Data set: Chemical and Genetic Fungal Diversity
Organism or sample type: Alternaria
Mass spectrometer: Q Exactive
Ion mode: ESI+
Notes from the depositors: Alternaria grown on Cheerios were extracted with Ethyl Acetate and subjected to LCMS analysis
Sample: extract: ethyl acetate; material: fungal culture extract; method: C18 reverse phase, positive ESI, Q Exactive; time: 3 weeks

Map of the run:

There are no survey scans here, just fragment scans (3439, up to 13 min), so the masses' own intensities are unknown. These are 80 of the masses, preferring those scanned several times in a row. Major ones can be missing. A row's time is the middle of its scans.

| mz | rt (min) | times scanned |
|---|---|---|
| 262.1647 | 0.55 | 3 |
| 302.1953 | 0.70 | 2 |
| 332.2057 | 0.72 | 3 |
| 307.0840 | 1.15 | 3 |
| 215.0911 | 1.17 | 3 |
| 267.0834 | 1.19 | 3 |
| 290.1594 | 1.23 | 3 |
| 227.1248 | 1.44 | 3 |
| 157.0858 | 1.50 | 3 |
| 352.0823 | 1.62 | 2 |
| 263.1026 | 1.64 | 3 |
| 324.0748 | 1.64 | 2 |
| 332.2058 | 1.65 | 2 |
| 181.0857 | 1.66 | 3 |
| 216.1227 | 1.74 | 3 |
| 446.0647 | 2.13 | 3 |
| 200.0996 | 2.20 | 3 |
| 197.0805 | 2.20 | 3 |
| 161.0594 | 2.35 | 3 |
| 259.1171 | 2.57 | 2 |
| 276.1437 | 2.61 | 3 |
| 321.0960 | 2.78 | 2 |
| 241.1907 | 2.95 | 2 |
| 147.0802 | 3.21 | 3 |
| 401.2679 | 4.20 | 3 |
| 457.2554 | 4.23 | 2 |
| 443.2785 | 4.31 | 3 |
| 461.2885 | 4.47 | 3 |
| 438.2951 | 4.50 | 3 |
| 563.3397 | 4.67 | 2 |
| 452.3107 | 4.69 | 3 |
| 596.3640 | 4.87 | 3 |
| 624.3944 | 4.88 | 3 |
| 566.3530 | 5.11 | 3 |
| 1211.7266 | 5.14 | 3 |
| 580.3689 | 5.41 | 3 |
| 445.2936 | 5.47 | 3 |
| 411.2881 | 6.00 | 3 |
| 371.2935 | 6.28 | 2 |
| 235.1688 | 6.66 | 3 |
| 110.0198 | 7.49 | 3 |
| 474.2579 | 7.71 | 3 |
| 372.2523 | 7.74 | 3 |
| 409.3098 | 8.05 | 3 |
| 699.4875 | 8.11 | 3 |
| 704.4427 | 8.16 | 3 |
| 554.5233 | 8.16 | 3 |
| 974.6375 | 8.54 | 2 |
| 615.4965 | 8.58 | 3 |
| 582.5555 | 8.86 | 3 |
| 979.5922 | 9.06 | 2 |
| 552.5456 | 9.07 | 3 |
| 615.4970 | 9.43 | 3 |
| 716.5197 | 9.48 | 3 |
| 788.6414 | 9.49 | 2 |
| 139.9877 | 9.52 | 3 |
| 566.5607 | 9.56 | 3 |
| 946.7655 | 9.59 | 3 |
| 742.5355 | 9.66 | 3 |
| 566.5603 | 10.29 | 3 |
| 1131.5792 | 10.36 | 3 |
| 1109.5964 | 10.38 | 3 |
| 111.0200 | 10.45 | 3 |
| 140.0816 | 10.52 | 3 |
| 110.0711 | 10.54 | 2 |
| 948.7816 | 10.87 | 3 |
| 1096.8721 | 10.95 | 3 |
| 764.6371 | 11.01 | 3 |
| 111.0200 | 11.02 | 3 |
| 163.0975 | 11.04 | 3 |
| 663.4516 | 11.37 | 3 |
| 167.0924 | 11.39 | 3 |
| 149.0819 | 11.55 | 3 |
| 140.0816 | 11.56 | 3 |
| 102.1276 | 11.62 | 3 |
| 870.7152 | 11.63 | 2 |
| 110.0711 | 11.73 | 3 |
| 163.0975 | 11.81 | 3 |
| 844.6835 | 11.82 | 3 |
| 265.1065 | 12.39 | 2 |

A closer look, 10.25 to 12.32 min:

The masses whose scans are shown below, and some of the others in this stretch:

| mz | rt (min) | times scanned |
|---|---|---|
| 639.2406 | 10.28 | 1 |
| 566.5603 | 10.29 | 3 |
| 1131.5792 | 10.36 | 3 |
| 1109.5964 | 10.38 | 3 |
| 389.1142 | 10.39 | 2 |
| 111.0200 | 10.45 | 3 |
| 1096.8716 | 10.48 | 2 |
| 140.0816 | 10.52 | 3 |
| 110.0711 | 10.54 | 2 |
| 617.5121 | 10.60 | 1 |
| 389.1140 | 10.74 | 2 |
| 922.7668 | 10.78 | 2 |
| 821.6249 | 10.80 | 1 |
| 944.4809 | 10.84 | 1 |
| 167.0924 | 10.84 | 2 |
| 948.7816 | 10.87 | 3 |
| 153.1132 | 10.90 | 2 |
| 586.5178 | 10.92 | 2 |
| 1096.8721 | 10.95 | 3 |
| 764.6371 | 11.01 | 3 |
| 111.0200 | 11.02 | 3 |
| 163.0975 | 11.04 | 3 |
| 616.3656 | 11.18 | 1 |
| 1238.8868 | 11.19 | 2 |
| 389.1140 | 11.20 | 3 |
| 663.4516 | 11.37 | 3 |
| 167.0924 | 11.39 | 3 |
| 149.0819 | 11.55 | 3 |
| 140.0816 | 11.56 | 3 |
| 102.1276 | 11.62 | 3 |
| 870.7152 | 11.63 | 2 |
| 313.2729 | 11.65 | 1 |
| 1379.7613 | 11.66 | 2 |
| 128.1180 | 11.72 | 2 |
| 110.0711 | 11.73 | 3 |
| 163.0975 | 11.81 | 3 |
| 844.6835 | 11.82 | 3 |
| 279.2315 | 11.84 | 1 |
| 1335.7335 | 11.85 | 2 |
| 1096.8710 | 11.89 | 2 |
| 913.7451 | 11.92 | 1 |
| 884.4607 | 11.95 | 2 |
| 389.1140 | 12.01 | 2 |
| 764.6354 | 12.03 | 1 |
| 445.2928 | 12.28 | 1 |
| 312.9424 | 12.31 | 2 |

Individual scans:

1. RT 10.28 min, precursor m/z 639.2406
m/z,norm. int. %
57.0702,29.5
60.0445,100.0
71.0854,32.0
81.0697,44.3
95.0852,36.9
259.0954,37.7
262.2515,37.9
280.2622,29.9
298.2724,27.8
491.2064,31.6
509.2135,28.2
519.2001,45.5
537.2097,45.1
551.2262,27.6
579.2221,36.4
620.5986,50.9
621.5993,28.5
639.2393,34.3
Best ion formula, uncertain: C34H39O12+. This scan alone may not settle the call. (p = 0.88).
Peak formulas, by exact mass: 639.2393 C34H39O12+ precursor | 579.2221 C32H35O10+ loss of C2H4O2 | 551.2262 C31H35O9+ loss of C3H4O3 | 537.2097 C30H33O9+ | 519.2001 C30H31O8+ | 491.2064 C29H31O7+ | 259.0954 C15H15O4+ | 95.0852 C7H11+ | 81.0697 C6H9+ | 71.0854 C5H11+ | 57.0702 C4H9+

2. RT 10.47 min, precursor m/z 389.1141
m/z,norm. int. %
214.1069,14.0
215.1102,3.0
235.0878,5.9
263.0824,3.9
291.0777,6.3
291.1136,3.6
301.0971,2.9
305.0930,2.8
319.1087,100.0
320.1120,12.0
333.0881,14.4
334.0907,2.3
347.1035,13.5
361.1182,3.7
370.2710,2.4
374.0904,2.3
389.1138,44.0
Reads as metal adduct ion. (p = 0.74)

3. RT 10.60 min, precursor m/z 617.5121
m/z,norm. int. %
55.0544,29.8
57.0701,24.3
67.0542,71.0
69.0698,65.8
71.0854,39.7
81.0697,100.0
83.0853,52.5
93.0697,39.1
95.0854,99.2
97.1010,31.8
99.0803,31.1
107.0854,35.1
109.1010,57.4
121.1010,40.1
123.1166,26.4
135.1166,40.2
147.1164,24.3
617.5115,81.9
Best ion formula, uncertain: C39H69O5+. (p = 0.70).
Peak formulas, by exact mass: 617.5115 C39H69O5+ precursor | 147.1164 C11H15+ | 135.1166 C10H15+ | 123.1166 C9H15+ | 121.1010 C9H13+ | 109.1010 C8H13+ | 107.0854 C8H11+ | 99.0803 C6H11O+ | 97.1010 C7H13+ | 95.0854 C7H11+ | 93.0697 C7H9+ | 83.0853 C6H11+ | 81.0697 C6H9+ | 71.0854 C5H11+ | 69.0698 C5H9+ | 67.0542 C5H7+ | 57.0701 C4H9+ | 55.0544 C4H7+

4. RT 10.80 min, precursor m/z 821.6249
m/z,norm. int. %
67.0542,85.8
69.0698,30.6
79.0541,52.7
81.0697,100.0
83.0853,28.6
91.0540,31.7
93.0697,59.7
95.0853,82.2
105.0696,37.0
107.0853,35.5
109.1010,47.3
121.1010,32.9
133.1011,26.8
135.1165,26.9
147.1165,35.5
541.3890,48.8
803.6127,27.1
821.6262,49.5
Precursor loses H2O to 803.6127. By mass alone: 147.1165 C11H15+, 135.1165 C10H15+, 133.1011 C10H13+, 121.1010 C9H13+, 109.1010 C8H13+, 107.0853 C8H11+, 105.0696 C8H9+, 95.0853 C7H11+, 93.0697 C7H9+, 91.0540 C7H7+, 83.0853 C6H11+, 81.0697 C6H9+, 79.0541 C6H7+, 69.0698 C5H9+, 67.0542 C5H7+. Often a marker: 91.0540 (benzyl or tropylium); isomers are possible.

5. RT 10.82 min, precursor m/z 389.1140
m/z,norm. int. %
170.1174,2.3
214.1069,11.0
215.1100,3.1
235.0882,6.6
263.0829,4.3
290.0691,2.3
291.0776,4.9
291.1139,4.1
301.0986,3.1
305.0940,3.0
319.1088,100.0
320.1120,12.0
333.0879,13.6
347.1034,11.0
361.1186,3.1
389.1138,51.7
Reads as metal adduct ion. (p = 0.74)

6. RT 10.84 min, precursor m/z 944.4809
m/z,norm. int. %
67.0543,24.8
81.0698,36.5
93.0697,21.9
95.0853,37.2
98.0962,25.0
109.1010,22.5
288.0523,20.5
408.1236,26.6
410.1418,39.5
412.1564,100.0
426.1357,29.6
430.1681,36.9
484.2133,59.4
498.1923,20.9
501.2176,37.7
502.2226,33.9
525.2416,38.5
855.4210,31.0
By mass alone: 109.1010 C8H13+, 98.0962 C6H12N+, 95.0853 C7H11+, 93.0697 C7H9+, 81.0698 C6H9+, 67.0543 C5H7+.

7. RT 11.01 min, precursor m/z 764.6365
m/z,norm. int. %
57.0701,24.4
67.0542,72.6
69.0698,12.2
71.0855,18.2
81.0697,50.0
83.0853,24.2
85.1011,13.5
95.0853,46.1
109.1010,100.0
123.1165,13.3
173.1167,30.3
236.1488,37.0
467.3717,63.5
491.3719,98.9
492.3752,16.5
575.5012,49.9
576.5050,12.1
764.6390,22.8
Lipid: DGTS 36:2 (C46H85NO7, [M+H]+).
Peak formulas, by exact mass: 764.6390 C46H86NO7+ precursor | 575.5012 C37H67O4+ | 491.3719 C30H51O5+ | 467.3717 C28H51O5+ | 236.1488 C10H22NO5+ | 173.1167 C9H17O3+ | 123.1165 C9H15+ | 109.1010 C8H13+ | 95.0853 C7H11+ | 85.1011 C6H13+ | 83.0853 C6H11+ | 81.0697 C6H9+ | 71.0855 C5H11+ | 69.0698 C5H9+ | 67.0542 C5H7+ | 57.0701 C4H9+

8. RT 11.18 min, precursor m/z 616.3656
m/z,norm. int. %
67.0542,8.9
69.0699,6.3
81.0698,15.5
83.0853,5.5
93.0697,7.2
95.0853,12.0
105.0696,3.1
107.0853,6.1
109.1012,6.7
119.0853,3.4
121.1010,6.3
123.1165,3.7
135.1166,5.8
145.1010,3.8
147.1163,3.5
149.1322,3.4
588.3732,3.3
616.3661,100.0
Likely formula C30H51N5O7 ([M+Na]+, ion C30H51N5NaO7+). (p = 0.93). Likely class: Peptidomimetics. This ion alone may not settle the call.
Peak formulas, by exact mass: 616.3661 C30H51N5NaO7+ precursor | 588.3732 C29H51N5NaO6+ loss of CO | 149.1322 C11H17+ | 147.1163 C11H15+ | 145.1010 C11H13+ | 135.1166 C10H15+ | 123.1165 C9H15+ | 121.1010 C9H13+ | 119.0853 C9H11+ | 109.1012 C8H13+ | 107.0853 C8H11+ | 105.0696 C8H9+ | 95.0853 C7H11+ | 93.0697 C7H9+ | 83.0853 C6H11+ | 81.0698 C6H9+ | 69.0699 C5H9+ | 67.0542 C5H7+

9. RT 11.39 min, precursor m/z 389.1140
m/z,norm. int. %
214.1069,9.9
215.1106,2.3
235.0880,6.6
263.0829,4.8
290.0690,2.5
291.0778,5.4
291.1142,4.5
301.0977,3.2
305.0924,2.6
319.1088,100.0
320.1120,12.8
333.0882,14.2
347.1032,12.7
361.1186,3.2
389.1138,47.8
Reads as metal adduct ion. (p = 0.74)

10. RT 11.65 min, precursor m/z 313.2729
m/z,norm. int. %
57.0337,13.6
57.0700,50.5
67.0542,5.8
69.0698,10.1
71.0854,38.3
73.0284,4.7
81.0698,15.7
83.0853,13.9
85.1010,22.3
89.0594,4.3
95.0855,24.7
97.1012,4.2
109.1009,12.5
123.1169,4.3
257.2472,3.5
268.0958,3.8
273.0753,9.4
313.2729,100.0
[M+H-H2O]+ of MG 16:0, C19H38O4. (p = 0.91).
Peak formulas, by exact mass: 313.2729 C19H37O3+ precursor | 257.2472 C16H33O2+ loss of C3H4O | 123.1169 C9H15+ | 109.1009 C8H13+ | 97.1012 C7H13+ | 95.0855 C7H11+ | 85.1010 C6H13+ | 83.0853 C6H11+ | 81.0698 C6H9+ | 73.0284 C3H5O2+ | 71.0854 C5H11+ | 69.0698 C5H9+ | 67.0542 C5H7+ | 57.0700 C4H9+ | 57.0337 C3H5O+

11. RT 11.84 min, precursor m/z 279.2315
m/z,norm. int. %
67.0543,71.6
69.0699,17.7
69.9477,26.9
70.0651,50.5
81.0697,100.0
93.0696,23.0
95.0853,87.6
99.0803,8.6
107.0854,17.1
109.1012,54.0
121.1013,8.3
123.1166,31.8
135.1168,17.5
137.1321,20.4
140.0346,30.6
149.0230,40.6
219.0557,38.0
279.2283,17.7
By mass alone: 137.1321 C10H17+, 135.1168 C10H15+, 123.1166 C9H15+, 121.1013 C9H13+, 109.1012 C8H13+, 107.0854 C8H11+, 99.0803 C6H11O+, 95.0853 C7H11+, 93.0696 C7H9+, 81.0697 C6H9+, 70.0651 C4H8N+, 69.0699 C5H9+, 67.0543 C5H7+. Often a marker: 70.0651 (proline immonium); isomers are possible.

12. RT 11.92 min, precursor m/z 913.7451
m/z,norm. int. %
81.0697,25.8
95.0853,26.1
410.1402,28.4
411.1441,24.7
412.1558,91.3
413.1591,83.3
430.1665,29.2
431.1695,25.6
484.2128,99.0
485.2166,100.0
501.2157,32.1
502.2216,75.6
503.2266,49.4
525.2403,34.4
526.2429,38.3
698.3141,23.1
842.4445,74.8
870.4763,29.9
By mass alone: 95.0853 C7H11+, 81.0697 C6H9+.

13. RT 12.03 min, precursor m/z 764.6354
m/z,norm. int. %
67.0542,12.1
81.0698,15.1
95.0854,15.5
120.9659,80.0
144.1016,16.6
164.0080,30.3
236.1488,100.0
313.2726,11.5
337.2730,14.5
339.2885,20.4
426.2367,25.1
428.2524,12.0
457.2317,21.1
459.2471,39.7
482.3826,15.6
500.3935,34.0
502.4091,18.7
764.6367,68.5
Lipid: DGTS 36:2 (C46H85NO7, [M+H]+).
Peak formulas, by exact mass: 764.6367 C46H86NO7+ precursor | 502.4091 C28H56NO6+ | 500.3935 C28H54NO6+ | 482.3826 C28H52NO5+ | 339.2885 C21H39O3+ | 337.2730 C21H37O3+ | 313.2726 C19H37O3+ | 236.1488 C10H22NO5+ | 144.1016 C7H14NO2+ | 95.0854 C7H11+ | 81.0698 C6H9+ | 67.0542 C5H7+

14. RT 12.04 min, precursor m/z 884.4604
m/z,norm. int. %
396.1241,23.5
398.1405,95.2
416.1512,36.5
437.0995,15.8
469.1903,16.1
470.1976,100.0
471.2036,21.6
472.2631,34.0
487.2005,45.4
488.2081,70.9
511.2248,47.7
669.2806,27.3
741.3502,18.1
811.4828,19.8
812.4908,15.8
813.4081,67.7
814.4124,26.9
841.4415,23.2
No confident match or formula.

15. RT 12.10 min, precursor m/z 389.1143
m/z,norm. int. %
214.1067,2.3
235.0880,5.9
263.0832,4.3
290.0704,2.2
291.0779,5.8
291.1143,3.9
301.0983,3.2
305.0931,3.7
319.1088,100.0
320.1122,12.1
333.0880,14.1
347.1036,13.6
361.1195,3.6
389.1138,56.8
Reads as metal adduct ion. (p = 0.74)

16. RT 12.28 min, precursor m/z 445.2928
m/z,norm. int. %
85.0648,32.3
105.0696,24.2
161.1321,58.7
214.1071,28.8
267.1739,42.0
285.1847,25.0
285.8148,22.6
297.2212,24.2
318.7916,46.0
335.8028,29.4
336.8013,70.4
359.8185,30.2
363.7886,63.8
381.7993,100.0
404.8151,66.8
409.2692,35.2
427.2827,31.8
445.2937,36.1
Precursor loses H2O to 427.2827. By mass alone: 161.1321 C12H17+, 105.0696 C8H9+, 85.0648 C5H9O+.

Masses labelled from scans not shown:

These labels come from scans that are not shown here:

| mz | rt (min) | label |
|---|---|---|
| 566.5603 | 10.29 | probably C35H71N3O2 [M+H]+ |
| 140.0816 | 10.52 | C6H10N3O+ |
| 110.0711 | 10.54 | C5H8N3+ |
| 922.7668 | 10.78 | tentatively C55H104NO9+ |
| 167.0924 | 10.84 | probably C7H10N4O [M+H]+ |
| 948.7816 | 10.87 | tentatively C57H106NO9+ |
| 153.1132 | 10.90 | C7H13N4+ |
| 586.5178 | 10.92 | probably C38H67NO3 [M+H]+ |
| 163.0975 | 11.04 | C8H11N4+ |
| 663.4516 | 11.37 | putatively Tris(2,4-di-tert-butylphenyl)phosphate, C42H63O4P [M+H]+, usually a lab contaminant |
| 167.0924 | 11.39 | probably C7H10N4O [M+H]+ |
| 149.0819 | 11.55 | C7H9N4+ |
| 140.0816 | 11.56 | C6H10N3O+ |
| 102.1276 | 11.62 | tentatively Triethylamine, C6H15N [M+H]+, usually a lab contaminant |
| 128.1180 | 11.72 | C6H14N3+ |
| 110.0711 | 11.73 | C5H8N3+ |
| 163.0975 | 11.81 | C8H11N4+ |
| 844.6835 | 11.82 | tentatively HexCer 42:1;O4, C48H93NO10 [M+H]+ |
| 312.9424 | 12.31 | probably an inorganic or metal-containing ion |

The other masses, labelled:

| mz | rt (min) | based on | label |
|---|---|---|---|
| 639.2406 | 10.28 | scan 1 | tentatively C34H39O12+ |
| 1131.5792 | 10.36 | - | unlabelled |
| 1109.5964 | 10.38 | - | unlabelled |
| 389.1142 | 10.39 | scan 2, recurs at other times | probably a metal adduct ion (perhaps background, or a peak's tail) |
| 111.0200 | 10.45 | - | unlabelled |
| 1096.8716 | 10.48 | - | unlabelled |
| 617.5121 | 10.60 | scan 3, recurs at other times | tentatively C39H69O5+ (perhaps background, or a peak's tail) |
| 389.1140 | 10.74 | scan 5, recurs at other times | probably a metal adduct ion (perhaps background, or a peak's tail) |
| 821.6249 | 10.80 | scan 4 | unlabelled |
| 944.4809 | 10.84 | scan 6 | unlabelled |
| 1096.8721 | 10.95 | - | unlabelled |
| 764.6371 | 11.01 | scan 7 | DGTS 36:2, C46H85NO7 [M+H]+ |
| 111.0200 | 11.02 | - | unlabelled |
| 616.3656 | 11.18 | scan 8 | probably C30H51N5O7 [M+Na]+ |
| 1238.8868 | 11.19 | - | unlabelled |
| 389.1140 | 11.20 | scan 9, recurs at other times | probably a metal adduct ion (perhaps background, or a peak's tail) |
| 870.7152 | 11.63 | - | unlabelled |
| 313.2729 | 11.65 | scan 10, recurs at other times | MG 16:0, C19H38O4 [M+H-H2O]+ (perhaps background, or a peak's tail) |
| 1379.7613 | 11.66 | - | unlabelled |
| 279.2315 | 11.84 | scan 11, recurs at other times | unlabelled (perhaps background, or a peak's tail) |
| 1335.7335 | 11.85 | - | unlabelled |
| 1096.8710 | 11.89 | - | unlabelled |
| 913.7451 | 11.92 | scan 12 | unlabelled |
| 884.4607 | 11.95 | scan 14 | unlabelled |
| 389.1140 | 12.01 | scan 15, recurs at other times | probably a metal adduct ion (perhaps background, or a peak's tail) |
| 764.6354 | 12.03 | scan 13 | DGTS 36:2, C46H85NO7 [M+H]+ |
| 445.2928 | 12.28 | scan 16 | unlabelled |